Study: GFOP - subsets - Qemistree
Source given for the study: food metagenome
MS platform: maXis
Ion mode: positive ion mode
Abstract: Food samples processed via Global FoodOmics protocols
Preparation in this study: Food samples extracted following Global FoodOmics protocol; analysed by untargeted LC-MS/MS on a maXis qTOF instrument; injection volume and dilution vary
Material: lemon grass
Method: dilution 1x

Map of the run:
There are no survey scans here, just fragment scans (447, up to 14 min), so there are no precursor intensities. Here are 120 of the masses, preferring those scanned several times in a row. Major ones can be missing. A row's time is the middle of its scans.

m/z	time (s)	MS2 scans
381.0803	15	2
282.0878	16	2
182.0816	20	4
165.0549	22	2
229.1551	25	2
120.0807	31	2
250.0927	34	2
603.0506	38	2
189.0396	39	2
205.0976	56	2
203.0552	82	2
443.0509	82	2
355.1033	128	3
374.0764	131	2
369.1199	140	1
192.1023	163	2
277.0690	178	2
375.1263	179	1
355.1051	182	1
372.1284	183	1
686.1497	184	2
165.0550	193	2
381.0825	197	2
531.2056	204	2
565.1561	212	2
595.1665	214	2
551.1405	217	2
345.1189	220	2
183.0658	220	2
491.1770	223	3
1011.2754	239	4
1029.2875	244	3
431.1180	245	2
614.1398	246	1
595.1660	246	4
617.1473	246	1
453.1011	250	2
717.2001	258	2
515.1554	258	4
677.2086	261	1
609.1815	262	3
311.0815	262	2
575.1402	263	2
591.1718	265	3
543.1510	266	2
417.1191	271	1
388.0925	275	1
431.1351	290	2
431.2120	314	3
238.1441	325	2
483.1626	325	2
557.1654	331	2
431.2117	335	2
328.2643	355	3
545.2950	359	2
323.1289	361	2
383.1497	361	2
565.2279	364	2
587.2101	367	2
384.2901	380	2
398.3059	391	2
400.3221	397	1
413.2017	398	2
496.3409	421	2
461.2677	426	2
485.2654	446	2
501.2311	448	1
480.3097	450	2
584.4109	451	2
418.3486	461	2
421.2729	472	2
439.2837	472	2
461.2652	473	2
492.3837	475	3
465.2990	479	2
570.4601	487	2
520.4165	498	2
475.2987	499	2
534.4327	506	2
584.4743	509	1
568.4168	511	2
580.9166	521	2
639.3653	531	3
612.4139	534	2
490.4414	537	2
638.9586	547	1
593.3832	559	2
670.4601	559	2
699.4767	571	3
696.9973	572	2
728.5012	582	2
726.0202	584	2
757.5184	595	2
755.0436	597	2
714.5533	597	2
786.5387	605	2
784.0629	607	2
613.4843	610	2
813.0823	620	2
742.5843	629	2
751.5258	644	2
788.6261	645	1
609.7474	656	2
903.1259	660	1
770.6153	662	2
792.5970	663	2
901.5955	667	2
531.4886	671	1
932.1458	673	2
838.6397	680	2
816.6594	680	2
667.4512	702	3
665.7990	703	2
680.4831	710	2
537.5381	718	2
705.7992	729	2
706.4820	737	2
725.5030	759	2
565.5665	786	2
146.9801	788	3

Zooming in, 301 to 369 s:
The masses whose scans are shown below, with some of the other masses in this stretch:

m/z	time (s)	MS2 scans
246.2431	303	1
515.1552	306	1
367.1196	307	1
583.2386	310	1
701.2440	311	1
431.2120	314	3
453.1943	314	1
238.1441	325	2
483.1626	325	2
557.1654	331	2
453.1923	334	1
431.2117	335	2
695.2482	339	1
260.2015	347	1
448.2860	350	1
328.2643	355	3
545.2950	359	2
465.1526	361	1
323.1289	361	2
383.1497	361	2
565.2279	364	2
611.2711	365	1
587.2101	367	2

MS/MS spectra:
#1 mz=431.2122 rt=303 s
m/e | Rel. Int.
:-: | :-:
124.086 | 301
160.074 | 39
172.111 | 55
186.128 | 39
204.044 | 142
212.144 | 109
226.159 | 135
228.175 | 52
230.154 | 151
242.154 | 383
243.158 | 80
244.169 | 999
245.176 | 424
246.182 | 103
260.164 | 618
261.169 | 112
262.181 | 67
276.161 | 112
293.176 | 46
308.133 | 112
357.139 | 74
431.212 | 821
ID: C22H31N4O3S+; most likely C22H30N4O3S as [M+H]+. No structure assigned. (p = 0.81).
Peak assignments:
  431.212 = precursor
  308.133 = C16H22NO3S+ loss of C6H9N3
  293.176 = C18H21N4+ loss of C4H10O3S
  262.181 = C16H24NO2+ loss of C6H7N3OS
  260.164 = C16H22NO2+ loss of C6H9N3OS
  246.182 = C11H24N3O3+ loss of C11H7NS
  245.176 = C14H21N4+ loss of C8H10O3S
  244.169 = C16H22NO+ loss of C6H9N3O2S
  242.154 = C16H20NO+ loss of C6H11N3O2S
  230.154 = C15H20NO+
  228.175 = C16H22N+
  226.159 = C16H20N+
  212.144 = C15H18N+
  172.111 = C12H14N+
  124.086 = C6H10N3+

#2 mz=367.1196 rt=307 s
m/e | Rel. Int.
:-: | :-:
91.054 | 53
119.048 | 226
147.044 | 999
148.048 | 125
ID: Ion formula probably C21H19O6+. (p = 0.68).
Peak assignments:
  147.044 = C9H7O2+
  91.054 = C7H7+

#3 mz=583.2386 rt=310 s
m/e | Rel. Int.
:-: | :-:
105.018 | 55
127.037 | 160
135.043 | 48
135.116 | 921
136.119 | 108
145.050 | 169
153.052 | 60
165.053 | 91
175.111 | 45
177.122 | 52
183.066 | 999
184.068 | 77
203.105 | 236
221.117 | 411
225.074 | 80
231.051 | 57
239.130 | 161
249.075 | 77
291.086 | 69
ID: By mass alone: 135.116 C10H15+, 105.018 C3H5O4+.

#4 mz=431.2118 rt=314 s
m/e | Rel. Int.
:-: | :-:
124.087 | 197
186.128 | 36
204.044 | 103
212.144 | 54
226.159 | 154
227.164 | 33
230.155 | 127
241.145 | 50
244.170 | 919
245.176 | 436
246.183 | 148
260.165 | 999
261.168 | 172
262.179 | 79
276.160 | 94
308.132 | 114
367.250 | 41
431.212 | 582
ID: C22H31N4O3S+; most likely C22H30N4O3S as [M+H]+. No structure assigned. (p = 0.93).
Peak assignments:
  431.212 = precursor
  367.250 = C22H31N4O+ loss of O2S
  308.132 = C16H22NO3S+ loss of C6H9N3
  276.160 = C16H22NO3+ loss of C6H9N3S
  260.165 = C16H22NO2+ loss of C6H9N3OS
  246.183 = C14H22N4+•
  244.170 = C16H22NO+ loss of C6H9N3O2S
  241.145 = C14H17N4+ loss of C8H14O3S
  230.155 = C15H20NO+
  226.159 = C16H20N+
  212.144 = C15H18N+
  124.087 = C6H10N3+

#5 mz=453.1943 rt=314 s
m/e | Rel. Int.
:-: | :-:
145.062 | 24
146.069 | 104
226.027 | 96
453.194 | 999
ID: Elutes with scan 1, and the two masses fit one molecule, C22H30N4O3S, as [M+H]+ there and [M+Na]+ here. So this ion is probably C22H30N4NaO3S+.
Peak assignments:
  453.194 = precursor
  146.069 = C6H9N3Na+
  145.062 = C8H10NaO+

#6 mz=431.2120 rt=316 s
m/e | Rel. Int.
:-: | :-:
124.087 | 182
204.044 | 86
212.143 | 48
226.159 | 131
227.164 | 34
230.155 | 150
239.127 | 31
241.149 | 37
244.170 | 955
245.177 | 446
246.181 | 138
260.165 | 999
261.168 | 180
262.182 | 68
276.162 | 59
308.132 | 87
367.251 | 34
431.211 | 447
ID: C22H31N4O3S+; most likely C22H30N4O3S as [M+H]+. No structure assigned. (p = 0.93).
Peak assignments:
  431.211 = precursor
  308.132 = C16H22NO3S+ loss of C6H9N3
  260.165 = C16H22NO2+ loss of C6H9N3OS
  245.177 = C14H21N4+ loss of C8H10O3S
  244.170 = C16H22NO+ loss of C6H9N3O2S
  226.159 = C16H20N+
  212.143 = C15H18N+
  124.087 = C6H10N3+

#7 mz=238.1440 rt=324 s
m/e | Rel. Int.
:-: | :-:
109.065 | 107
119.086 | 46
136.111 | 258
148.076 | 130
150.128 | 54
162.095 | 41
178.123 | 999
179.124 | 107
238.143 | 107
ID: C13H20NO3+; most likely C13H19NO3 as [M+H]+. No structure assigned. (p = 0.85).
Peak assignments:
  238.143 = precursor
  178.123 = C11H16NO+ loss of C2H4O2
  150.128 = C10H16N+ loss of C3H4O3
  148.076 = C9H10NO+ loss of C4H10O2
  136.111 = C9H14N+ loss of C4H6O3
  119.086 = C9H11+ loss of C4H9NO3
  109.065 = C7H9O+ loss of C6H11NO2

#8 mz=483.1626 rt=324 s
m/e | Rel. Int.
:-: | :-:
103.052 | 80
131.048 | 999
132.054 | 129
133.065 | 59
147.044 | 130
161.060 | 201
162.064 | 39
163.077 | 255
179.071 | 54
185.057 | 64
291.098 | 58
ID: C24H28NaO9+; most likely C24H28O9 as [M+Na]+. No structure assigned. (p = 0.98). Class: Phenols.
Peak assignments:
  291.098 = C17H16NaO3+ loss of C7H12O6
  185.057 = C10H10NaO2+
  161.060 = C10H9O2+
  147.044 = C9H7O2+
  133.065 = C9H9O+
  131.048 = C9H7O+
Possible structures for C24H28O9 [M+Na]+ (probability):
  COc1cc(C(O)C(COC(C)=O)Oc2ccc(C=CCOC(C)=O)cc2OC)ccc1O: 0.50
  COc1cc(C(O)C(COC(C)=O)Oc2ccc(C=CCOC(C)=O)cc2)cc(OC)c1O: 0.04
  not listed: 0.46

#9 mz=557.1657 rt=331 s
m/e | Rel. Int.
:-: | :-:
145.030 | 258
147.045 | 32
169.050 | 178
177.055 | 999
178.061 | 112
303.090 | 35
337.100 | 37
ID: Composition C28H29O12+; not identified further. (p = 0.91). Class: Cinnamic acids and derivatives.
Peak assignments:
  177.055 = C10H9O3+
  169.050 = C8H9O4+

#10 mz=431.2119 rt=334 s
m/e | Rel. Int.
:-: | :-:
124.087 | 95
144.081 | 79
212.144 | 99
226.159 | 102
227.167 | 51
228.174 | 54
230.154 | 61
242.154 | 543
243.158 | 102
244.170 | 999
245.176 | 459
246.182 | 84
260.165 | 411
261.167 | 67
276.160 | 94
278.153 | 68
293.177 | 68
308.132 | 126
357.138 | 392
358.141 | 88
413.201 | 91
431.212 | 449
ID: C22H31N4O3S+; most likely C22H30N4O3S as [M+H]+. No structure assigned. (p = 0.83).
Peak assignments:
  431.212 = precursor
  413.201 = C22H29N4O2S+ loss of H2O
  357.138 = C18H21N4O2S+ loss of C4H10O
  308.132 = C16H22NO3S+ loss of C6H9N3
  276.160 = C16H22NO3+ loss of C6H9N3S
  260.165 = C16H22NO2+ loss of C6H9N3OS
  244.170 = C16H22NO+ loss of C6H9N3O2S
  242.154 = C16H20NO+ loss of C6H11N3O2S
  230.154 = C15H20NO+
  228.174 = C16H22N+
  226.159 = C16H20N+
  212.144 = C15H18N+
  144.081 = C10H10N+
  124.087 = C6H10N3+

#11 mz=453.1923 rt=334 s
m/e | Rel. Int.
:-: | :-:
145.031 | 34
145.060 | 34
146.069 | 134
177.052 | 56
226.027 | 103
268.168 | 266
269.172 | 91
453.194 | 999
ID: Elutes with scan 10, and the two masses fit one molecule, C22H30N4O3S, as [M+H]+ there and [M+Na]+ here. That would make the ion C22H30N4NaO3S+.
Peak assignments:
  453.194 = precursor
  177.052 = C8H10NaO3+
  146.069 = C6H9N3Na+
  145.060 = C5H9N2O3+

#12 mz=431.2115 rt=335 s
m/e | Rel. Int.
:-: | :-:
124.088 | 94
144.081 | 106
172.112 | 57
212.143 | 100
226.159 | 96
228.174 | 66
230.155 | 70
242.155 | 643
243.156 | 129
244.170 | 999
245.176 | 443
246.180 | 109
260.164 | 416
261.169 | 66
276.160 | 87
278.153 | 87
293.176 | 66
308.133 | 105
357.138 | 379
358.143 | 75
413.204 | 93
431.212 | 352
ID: C22H31N4O3S+; most likely C22H30N4O3S as [M+H]+. No structure assigned. (p = 0.83).
Peak assignments:
  431.212 = precursor
  357.138 = C18H21N4O2S+ loss of C4H10O
  308.133 = C16H22NO3S+ loss of C6H9N3
  293.176 = C18H21N4+ loss of C4H10O3S
  276.160 = C16H22NO3+ loss of C6H9N3S
  260.164 = C16H22NO2+ loss of C6H9N3OS
  244.170 = C16H22NO+ loss of C6H9N3O2S
  242.155 = C16H20NO+ loss of C6H11N3O2S
  230.155 = C15H20NO+
  228.174 = C16H22N+
  226.159 = C16H20N+
  212.143 = C15H18N+
  172.112 = C12H14N+
  144.081 = C10H10N+
  124.088 = C6H10N3+

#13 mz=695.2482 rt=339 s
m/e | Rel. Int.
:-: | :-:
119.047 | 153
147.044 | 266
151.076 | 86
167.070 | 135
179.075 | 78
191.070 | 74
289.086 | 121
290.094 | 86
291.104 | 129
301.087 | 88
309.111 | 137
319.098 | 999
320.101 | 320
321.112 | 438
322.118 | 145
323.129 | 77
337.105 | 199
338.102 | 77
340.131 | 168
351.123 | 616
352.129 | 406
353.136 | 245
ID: By mass alone: 151.076 C9H11O2+. Formula candidates: C38H40NaO11+, score 0.18.

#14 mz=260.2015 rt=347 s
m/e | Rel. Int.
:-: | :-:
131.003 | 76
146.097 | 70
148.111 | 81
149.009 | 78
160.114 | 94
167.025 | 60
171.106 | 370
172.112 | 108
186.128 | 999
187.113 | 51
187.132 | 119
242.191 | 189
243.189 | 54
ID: Mass differences fit H2O to 242.191. By mass alone: 172.112 C12H14N+, 146.097 C10H12N+.

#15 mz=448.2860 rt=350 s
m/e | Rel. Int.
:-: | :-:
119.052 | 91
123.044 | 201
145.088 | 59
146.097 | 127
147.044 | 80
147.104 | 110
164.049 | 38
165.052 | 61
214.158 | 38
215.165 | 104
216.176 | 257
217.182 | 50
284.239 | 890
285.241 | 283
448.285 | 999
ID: Formula candidates: C29H38NO3+, score 0.87. Top candidate: [M+H]+ of C29H37NO3. If C29H38NO3+: assigned ions: 284.239 C20H30N+, 216.176 C15H22N+, 147.044 C9H7O2+, 146.097 C10H12N+, 123.044 C7H7O2+.

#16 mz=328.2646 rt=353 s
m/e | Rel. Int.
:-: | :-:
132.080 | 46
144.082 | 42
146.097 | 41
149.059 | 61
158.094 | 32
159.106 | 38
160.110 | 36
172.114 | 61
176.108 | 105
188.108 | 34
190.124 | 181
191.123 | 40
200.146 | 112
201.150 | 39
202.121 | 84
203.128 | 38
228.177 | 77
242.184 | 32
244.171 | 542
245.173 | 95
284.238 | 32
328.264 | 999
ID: Composition C22H34NO+; not identified further. This scan alone may not settle the call.

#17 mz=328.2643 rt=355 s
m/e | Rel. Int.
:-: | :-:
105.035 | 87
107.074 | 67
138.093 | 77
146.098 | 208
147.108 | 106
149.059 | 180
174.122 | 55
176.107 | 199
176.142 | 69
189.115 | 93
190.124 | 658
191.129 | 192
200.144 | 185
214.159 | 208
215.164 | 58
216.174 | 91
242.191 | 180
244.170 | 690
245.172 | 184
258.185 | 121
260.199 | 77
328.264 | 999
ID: Composition C22H34NO+; not identified further. This scan alone may not settle the call.

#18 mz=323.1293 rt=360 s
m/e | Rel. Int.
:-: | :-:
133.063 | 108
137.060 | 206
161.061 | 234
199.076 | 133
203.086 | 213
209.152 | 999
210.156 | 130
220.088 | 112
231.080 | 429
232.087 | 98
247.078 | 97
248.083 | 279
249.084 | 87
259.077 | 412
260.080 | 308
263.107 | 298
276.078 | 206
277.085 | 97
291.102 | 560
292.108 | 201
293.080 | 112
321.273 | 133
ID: Composition C20H19O4+; not identified further. (p = 0.98).
Peak assignments:
  293.080 = C18H13O4+ loss of C2H6
  291.102 = C19H15O3+ loss of CH4O
  277.085 = C18H13O3+ loss of C2H6O
  276.078 = C18H12O3+•
  263.107 = C18H15O2+ loss of C2H4O2
  259.077 = C18H11O2+
  248.083 = C17H12O2+•
  231.080 = C17H11O+ loss of C3H8O3
  220.088 = C16H12O+•
  203.086 = C16H11+ loss of C4H8O4
  199.076 = C13H11O2+ loss of C7H8O2
  137.060 = C8H9O2+ loss of C12H10O2

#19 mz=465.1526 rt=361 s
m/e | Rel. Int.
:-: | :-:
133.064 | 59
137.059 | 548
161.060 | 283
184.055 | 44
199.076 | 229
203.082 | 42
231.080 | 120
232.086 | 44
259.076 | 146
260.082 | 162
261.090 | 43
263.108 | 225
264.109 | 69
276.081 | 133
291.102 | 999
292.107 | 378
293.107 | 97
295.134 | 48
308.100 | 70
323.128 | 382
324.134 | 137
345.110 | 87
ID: [M+Na]+ of C24H26O8; best candidate, uncertain: Dimeric coniferyl acetate, COc1cc(C2Oc3c(OC)cc(C=CCOC(C)=O)cc3C2COC(C)=O)ccc1O. (p = 0.63).
Peak assignments:
  345.110 = C20H18NaO4+ loss of C4H8O4
  323.128 = C20H19O4+ loss of C4H7NaO4
  295.134 = C19H19O3+ loss of C5H7NaO5
  291.102 = C19H15O3+ loss of C5H11NaO5
  263.108 = C18H15O2+
  261.090 = C18H13O2+
  260.082 = C18H12O2+•
  259.076 = C18H11O2+
  231.080 = C17H11O+
  199.076 = C13H11O2+
  161.060 = C10H9O2+
  137.059 = C8H9O2+
  133.064 = C9H9O+
Possible structures for C24H26O8 [M+Na]+ (probability):
  Dimeric coniferyl acetate, COc1cc(C2Oc3c(OC)cc(C=CCOC(C)=O)cc3C2COC(C)=O)ccc1O: 0.63
  not listed: 0.37

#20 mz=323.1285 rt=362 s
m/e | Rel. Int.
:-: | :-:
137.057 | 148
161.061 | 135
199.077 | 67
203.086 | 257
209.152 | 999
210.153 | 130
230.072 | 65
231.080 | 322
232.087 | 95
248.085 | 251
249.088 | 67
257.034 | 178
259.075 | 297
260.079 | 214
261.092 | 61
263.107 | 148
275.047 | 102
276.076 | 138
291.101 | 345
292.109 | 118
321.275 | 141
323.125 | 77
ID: Composition C20H19O4+; not identified further.

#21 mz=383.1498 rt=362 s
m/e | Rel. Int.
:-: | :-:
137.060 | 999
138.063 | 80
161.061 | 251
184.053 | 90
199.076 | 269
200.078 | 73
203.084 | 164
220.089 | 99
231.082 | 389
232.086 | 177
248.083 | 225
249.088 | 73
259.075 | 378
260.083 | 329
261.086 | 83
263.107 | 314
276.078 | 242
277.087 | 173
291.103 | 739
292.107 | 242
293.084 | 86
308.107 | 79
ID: Composition C22H23O6+; not identified further. (p = 1.00).
Peak assignments:
  291.103 = C19H15O3+ loss of C3H8O3
  277.087 = C18H13O3+ loss of C4H10O3
  276.078 = C18H12O3+•
  263.107 = C18H15O2+ loss of C4H8O4
  260.083 = C18H12O2+•
  248.083 = C17H12O2+•
  199.076 = C13H11O2+ loss of C9H12O4
  137.060 = C8H9O2+

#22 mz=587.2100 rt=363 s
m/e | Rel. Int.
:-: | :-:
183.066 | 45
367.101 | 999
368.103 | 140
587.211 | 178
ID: Ion formula probably C28H36NaO12+. (p = 0.80)

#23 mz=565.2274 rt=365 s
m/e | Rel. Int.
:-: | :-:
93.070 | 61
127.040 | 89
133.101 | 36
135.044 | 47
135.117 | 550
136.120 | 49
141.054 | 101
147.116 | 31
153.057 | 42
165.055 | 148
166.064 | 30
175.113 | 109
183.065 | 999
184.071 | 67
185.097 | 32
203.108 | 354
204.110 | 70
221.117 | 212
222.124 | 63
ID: Composition C28H37O12+; not identified further. (p = 0.92).
Peak assignments:
  221.117 = C13H17O3+
  183.065 = C9H11O4+
  165.055 = C9H9O3+
  141.054 = C7H9O3+
  135.117 = C10H15+
  135.044 = C8H7O2+
  93.070 = C7H9+

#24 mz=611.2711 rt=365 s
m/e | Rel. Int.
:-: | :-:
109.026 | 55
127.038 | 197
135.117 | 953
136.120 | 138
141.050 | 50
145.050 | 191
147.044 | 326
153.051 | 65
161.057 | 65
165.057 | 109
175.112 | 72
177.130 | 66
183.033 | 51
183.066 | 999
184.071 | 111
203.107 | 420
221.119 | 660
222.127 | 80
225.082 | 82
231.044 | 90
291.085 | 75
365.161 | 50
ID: Ion formula probably C30H43O13+. (p = 0.79).
Peak assignments:
  365.161 = C19H25O7+
  291.085 = C15H15O6+
  203.107 = C13H15O2+
  183.066 = C9H11O4+
  175.112 = C12H15O+
  147.044 = C9H7O2+
  145.050 = C6H9O4+
  135.117 = C10H15+
  127.038 = C6H7O3+

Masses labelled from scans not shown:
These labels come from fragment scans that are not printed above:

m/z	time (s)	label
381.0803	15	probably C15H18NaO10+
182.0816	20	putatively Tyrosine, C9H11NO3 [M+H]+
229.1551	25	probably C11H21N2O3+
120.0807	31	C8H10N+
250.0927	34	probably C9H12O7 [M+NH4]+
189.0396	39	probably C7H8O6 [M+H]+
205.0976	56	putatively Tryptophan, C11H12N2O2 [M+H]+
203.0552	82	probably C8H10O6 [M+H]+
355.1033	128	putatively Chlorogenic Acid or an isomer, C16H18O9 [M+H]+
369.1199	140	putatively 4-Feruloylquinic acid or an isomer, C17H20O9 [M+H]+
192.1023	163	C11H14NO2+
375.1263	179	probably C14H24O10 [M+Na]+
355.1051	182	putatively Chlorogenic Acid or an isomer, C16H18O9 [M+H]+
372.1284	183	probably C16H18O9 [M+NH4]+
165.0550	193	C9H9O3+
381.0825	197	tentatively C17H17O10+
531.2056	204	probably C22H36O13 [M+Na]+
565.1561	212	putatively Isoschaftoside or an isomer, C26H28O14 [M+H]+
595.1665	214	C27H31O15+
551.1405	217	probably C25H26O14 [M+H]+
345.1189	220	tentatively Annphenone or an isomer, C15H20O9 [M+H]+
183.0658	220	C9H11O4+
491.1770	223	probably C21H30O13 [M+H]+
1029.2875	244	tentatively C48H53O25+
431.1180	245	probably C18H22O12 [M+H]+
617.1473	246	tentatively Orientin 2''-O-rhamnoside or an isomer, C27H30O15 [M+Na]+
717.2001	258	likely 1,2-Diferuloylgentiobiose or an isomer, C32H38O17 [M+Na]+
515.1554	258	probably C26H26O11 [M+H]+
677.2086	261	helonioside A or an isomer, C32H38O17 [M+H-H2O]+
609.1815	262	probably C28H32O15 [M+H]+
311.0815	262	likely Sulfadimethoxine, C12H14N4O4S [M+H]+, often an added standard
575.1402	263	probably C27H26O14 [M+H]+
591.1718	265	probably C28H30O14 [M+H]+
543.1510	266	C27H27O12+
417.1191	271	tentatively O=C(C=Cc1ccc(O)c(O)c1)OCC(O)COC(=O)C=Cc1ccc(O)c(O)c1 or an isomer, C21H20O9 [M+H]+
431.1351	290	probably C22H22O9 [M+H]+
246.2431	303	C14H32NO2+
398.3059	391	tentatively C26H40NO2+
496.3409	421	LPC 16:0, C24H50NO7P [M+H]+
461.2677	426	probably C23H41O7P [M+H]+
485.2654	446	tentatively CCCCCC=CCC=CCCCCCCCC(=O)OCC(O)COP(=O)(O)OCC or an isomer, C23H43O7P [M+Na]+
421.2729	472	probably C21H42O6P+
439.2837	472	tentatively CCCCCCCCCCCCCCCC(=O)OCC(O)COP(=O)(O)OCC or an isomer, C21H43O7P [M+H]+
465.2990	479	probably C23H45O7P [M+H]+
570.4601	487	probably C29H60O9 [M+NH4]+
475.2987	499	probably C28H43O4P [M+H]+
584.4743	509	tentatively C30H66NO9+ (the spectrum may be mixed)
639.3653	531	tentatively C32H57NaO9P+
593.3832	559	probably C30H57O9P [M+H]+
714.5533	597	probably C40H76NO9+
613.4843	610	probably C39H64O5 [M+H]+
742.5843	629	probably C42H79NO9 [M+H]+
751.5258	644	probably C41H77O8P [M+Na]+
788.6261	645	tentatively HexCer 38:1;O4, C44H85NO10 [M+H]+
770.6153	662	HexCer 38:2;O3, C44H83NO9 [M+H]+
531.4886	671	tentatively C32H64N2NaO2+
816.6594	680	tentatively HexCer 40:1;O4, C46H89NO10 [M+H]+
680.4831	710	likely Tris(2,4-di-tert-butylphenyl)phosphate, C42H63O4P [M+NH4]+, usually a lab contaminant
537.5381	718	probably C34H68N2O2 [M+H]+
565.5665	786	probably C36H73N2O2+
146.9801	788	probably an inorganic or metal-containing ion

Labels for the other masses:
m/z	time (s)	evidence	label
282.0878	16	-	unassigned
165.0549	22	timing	probably [M+H-NH3]+ of the molecule that gives 182.0816 (putatively Tyrosine)
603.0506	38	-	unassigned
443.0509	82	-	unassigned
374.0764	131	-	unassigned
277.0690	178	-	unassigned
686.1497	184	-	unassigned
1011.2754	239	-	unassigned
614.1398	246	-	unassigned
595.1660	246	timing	probably [M+H]+ of the molecule that gives 617.1473 (tentatively Orientin 2''-O-rhamnoside or an isomer)
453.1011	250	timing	probably [M+Na]+ of the molecule that gives 431.1180 (C18H22O12)
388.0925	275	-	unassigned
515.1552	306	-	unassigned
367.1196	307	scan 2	tentatively C21H19O6+
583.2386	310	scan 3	unassigned
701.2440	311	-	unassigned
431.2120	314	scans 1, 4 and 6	probably C22H30N4O3S [M+H]+
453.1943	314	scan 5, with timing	probably [M+Na]+ of the molecule that gives 431.2120 (C22H30N4O3S)
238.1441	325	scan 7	probably C13H19NO3 [M+H]+
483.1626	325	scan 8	probably C24H28O9 [M+Na]+
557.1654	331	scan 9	C28H29O12+
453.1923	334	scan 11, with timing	probably [M+Na]+ of the molecule that gives 431.2117 (C22H30N4O3S)
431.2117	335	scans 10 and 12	probably C22H30N4O3S [M+H]+
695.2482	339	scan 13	unassigned
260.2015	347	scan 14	unassigned
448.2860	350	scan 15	unassigned
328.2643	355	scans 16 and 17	probably C22H34NO+
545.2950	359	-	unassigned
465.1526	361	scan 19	tentatively Dimeric coniferyl acetate, C24H26O8 [M+Na]+
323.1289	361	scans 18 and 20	C20H19O4+
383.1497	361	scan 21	C22H23O6+
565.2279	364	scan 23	C28H37O12+
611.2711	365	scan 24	tentatively C30H43O13+
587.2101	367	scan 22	tentatively C28H36NaO12+
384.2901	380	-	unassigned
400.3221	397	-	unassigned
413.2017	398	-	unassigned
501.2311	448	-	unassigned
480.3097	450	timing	probably [M+NH4]+ of the molecule that gives 485.2654 (tentatively CCCCCC=CCC=CCCCCCCCC(=O)OCC(O)COP(=O)(O)OCC or an isomer)
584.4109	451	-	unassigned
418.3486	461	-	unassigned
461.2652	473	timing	probably [M+Na]+ of the molecule that gives 439.2837 (tentatively CCCCCCCCCCCCCCCC(=O)OCC(O)COP(=O)(O)OCC or an isomer)
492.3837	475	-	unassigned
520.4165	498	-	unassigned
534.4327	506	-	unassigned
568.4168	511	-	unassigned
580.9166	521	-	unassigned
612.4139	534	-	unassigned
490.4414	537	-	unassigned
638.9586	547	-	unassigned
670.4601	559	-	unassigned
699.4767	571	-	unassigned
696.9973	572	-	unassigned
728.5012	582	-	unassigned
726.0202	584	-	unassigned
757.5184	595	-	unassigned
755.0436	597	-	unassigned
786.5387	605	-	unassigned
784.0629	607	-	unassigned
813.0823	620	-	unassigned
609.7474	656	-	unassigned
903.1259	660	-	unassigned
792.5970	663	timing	probably [M+Na]+ of the molecule that gives 770.6153 (HexCer 38:2;O3)
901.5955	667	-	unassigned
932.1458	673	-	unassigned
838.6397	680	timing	probably [M+Na]+ of the molecule that gives 816.6594 (tentatively HexCer 40:1;O4)
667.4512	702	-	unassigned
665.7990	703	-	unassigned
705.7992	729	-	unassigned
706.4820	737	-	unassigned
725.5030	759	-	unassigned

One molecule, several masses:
- At 20 s, 2 masses probably come from one molecule, putatively Tyrosine (C9H11NO3): 182.0816 [M+H]+ and 165.0549 [M+H-NH3]+.
- At 245 s, 2 masses probably come from one molecule, C18H22O12: 431.1180 [M+H]+ and 453.1011 [M+Na]+.
- At 246 s, 2 masses probably come from one molecule, tentatively Orientin 2''-O-rhamnoside or an isomer (C27H30O15): 617.1473 [M+Na]+ and 595.1660 [M+H]+.
- At 314 s, 2 masses probably come from one molecule, C22H30N4O3S: 431.2120 [M+H]+ and 453.1943 [M+Na]+.
- At 335 s, 2 masses probably come from one molecule, C22H30N4O3S: 431.2117 [M+H]+ and 453.1923 [M+Na]+.
- At 446 s, 2 masses probably come from one molecule, tentatively CCCCCC=CCC=CCCCCCCCC(=O)OCC(O)COP(=O)(O)OCC or an isomer (C23H43O7P): 485.2654 [M+Na]+ and 480.3097 [M+NH4]+.
- At 472 s, 2 masses probably come from one molecule, tentatively CCCCCCCCCCCCCCCC(=O)OCC(O)COP(=O)(O)OCC or an isomer (C21H43O7P): 439.2837 [M+H]+ and 461.2652 [M+Na]+.
- At 662 s, 2 masses probably come from one molecule, HexCer 38:2;O3 (C44H83NO9): 770.6153 [M+H]+ and 792.5970 [M+Na]+.
- At 680 s, 2 masses probably come from one molecule, tentatively HexCer 40:1;O4 (C46H89NO10): 816.6594 [M+H]+ and 838.6397 [M+Na]+.